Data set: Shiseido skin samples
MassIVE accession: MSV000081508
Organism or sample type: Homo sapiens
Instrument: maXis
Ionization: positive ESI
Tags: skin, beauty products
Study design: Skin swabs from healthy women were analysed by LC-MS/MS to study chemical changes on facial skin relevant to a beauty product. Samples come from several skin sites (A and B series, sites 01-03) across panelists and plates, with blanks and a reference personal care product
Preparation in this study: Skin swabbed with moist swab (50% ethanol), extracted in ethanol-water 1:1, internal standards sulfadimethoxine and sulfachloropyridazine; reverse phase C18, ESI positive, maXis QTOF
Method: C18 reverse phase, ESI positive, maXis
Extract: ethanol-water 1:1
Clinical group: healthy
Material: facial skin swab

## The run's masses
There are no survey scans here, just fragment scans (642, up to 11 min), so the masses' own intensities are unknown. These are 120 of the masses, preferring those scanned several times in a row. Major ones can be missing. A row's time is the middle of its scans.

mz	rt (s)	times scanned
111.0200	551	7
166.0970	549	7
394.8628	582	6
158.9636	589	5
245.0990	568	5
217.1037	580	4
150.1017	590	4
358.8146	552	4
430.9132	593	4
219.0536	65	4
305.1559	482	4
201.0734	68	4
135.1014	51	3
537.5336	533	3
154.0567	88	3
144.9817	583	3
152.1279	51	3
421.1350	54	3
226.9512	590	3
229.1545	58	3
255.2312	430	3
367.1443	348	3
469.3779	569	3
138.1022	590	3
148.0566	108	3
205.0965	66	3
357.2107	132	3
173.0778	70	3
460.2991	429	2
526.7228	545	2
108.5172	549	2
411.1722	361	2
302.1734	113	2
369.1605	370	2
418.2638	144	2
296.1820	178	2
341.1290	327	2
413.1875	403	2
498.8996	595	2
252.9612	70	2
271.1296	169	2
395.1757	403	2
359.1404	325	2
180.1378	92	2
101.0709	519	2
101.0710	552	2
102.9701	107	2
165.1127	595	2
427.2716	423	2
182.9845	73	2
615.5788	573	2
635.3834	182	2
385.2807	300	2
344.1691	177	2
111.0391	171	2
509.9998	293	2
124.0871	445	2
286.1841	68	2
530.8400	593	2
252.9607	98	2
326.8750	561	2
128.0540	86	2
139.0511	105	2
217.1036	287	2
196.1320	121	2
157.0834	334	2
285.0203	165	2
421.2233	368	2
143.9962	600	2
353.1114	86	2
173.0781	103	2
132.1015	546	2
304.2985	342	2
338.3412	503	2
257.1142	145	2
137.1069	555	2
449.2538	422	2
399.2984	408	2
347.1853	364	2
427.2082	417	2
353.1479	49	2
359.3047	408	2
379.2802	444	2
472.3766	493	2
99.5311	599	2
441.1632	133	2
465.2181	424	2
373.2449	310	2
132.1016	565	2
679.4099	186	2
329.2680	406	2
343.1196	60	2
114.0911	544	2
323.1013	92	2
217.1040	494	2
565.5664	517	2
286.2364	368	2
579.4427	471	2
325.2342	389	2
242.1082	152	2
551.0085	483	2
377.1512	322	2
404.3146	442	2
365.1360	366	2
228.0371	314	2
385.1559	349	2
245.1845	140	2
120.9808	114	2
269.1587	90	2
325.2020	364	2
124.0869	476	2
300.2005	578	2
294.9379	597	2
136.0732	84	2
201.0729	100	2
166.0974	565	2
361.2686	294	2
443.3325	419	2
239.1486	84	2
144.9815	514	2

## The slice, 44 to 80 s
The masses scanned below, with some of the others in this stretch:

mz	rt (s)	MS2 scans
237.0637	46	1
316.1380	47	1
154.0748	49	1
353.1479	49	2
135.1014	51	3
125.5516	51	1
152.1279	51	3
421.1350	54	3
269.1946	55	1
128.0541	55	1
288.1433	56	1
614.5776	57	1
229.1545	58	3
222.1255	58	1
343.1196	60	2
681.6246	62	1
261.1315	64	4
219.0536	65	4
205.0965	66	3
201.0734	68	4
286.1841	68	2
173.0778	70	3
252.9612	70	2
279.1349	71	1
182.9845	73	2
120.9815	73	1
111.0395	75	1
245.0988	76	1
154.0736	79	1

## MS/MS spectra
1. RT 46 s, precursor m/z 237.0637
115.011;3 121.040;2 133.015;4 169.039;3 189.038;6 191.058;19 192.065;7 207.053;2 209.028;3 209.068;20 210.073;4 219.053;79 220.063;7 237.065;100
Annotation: C14H9N2O2+; most likely C14H8N2O2 as [M+H]+. No structure assigned. A better scan would help confirm this.
Ranked candidates for C14H8N2O2 [M+H]+: O=c1[nH]c2cc3c4c(cccc4c2[nH]c1=O)C=C3, p=0.20; O=c1ccc2nc(O)cc3c4ccccc4n1c23, p=0.08; O=c1cccc(C#CC#Cc2cccc(=O)[nH]2)[nH]1, p=0.06; none of these, p=0.66

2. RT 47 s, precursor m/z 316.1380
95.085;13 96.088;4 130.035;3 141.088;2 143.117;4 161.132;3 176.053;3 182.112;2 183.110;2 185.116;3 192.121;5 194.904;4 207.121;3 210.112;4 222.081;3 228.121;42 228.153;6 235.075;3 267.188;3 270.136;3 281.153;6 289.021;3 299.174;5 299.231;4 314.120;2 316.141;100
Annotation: Tentative composition C14H22NO7+.
Peak formulas, by exact mass: 95.085 C7H11+; 161.132 C12H17+; 185.116 C10H17O3+; 192.121 C8H18NO4+; 207.121 C9H19O5+; 210.112 C11H16NO3+; 228.121 C11H18NO4+; 270.136 C13H20NO5+; 316.141 precursor

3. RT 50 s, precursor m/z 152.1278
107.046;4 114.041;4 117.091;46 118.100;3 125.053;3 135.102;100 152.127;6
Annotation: C6H18NO3+; most likely C6H14O3 as [M+NH4]+. No structure assigned. Class: Organooxygen compounds.
Ranked candidates for C6H14O3 [M+NH4]+: 1,1'-oxydi-2-propanol, CC(O)COCC(C)O, p=0.17; poly(propylene glycol) macromolecule, CC(O)COC(C)CO, p=0.12; 3-(3-hydroxypropoxy)propan-1-ol, OCCCOCCCO, p=0.07; none of these, p=0.64
Peak formulas, by exact mass: 117.091 C6H13O2+; 135.102 C6H15O3+; 152.127 precursor

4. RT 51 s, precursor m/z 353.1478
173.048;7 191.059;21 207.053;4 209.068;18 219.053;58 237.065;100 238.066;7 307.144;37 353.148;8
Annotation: Tentative composition C20H21N2O4+.
Peak formulas, by exact mass: 191.059 C13H7N2+; 237.065 C14H9N2O2+; 307.144 C19H19N2O2+; 353.148 precursor

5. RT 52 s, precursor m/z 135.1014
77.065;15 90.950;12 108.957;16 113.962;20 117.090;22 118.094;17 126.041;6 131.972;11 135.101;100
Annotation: Comes out with scan 3, and the two masses fit one molecule, C6H14O3, as [M+NH4]+ there and [M+H]+ here. So this ion is probably C6H15O3+.

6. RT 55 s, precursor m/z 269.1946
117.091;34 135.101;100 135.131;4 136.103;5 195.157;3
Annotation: Comes out with scan 3, and the two masses fit one molecule, C6H14O3, as [M+NH4]+ there and [2M+H]+ here. The ion is then C12H29O6+.
Peak formulas, by exact mass: 117.091 C6H13O2+; 135.101 C6H15O3+

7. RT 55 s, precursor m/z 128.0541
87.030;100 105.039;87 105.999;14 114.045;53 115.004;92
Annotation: Tentative composition C6H10NS+. A better scan would help confirm this. Some main peaks are unassigned, so the spectrum may be mixed.

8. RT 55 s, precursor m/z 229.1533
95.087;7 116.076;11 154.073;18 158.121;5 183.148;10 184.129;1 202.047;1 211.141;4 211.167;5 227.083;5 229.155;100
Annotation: Tentative composition C11H21N2O3+. A better scan would help confirm this.
Peak formulas, by exact mass: 95.087 C7H11+; 183.148 C10H19N2O+; 229.155 precursor

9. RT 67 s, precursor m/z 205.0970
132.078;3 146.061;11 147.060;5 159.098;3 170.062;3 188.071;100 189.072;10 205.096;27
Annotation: Likely Tryptophan, NC(Cc1c[nH]c2ccccc12)C(=O)O (C11H12N2O2, [M+H]+). Class: Indoles and derivatives.
Ranked candidates for C11H12N2O2 [M+H]+: Tryptophan, NC(Cc1c[nH]c2ccccc12)C(=O)O, p=0.83; none of these, p=0.17
Peak formulas, by exact mass: 146.061 C9H8NO+; 188.071 C11H10NO2+; 205.096 precursor

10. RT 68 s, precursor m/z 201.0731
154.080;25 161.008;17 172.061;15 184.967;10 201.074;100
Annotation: Likely inorganic or metal-containing ion. A better scan would help confirm this.

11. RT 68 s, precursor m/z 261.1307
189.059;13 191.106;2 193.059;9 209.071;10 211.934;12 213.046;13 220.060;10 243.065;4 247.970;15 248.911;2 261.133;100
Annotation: Tentative composition C10H22NaO6+. This ion alone may not settle the call.

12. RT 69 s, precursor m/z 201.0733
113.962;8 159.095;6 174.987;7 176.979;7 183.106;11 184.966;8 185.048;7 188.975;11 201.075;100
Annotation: Likely inorganic or metal-containing ion. A better scan would help confirm this.

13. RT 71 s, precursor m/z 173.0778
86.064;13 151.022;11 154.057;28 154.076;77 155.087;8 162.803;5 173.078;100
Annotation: Tentative composition C6H14NaO4+. This ion alone may not settle the call. Some main peaks are unassigned, so the spectrum may be mixed.

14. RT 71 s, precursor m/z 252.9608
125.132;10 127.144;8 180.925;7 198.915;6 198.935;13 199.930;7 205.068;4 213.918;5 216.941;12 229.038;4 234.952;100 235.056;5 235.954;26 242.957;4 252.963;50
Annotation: Likely inorganic or metal-containing ion.

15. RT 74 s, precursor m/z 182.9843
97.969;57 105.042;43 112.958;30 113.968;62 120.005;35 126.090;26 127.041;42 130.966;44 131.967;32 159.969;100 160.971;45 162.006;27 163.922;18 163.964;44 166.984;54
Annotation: Likely inorganic or metal-containing ion. A better scan would help confirm this.

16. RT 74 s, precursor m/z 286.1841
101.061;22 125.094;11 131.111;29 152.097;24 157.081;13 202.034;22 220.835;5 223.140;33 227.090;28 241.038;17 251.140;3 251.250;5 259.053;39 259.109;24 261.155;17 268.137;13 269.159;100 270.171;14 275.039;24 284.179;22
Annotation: Tentative composition C11H28NO7+. A better scan would help confirm this. Some main peaks are unassigned, so the spectrum may be mixed.

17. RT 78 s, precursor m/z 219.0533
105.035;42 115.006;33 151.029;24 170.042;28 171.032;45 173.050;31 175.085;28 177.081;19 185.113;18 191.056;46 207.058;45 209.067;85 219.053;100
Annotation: Tentative composition C14H7N2O+. May be an in-source fragment.

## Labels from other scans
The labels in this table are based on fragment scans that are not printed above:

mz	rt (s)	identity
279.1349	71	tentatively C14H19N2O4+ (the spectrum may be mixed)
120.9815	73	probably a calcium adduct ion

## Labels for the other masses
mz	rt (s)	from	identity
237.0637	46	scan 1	probably C14H8N2O2 [M+H]+
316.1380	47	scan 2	tentatively C14H22NO7+
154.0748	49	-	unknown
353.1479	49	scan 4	tentatively C20H21N2O4+
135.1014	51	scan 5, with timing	probably [M+H]+ of the molecule that gives 152.1279 (C6H14O3)
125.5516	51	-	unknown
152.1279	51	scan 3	probably C6H14O3 [M+NH4]+
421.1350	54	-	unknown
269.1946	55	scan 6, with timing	probably [2M+H]+ of the molecule that gives 152.1279 (C6H14O3)
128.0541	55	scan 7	tentatively C6H10NS+ (the spectrum may be mixed)
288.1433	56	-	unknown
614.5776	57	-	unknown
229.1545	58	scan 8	tentatively C11H21N2O3+
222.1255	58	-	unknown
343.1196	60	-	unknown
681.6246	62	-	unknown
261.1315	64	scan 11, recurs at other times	tentatively C10H22NaO6+ (perhaps background, or a peak's tail)
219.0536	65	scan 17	tentatively C14H7N2O+
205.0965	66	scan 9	likely Tryptophan, C11H12N2O2 [M+H]+
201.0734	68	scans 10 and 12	probably an inorganic or metal-containing ion
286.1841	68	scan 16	tentatively C11H28NO7+ (the spectrum may be mixed)
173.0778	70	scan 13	tentatively C6H14NaO4+ (the spectrum may be mixed)
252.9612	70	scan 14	probably an inorganic or metal-containing ion
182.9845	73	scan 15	probably an inorganic or metal-containing ion
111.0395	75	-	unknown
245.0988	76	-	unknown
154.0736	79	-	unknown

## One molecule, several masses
- At 51 s, 3 masses probably come from one molecule, C6H14O3: 152.1279 [M+NH4]+, 135.1014 [M+H]+ and 269.1946 [2M+H]+.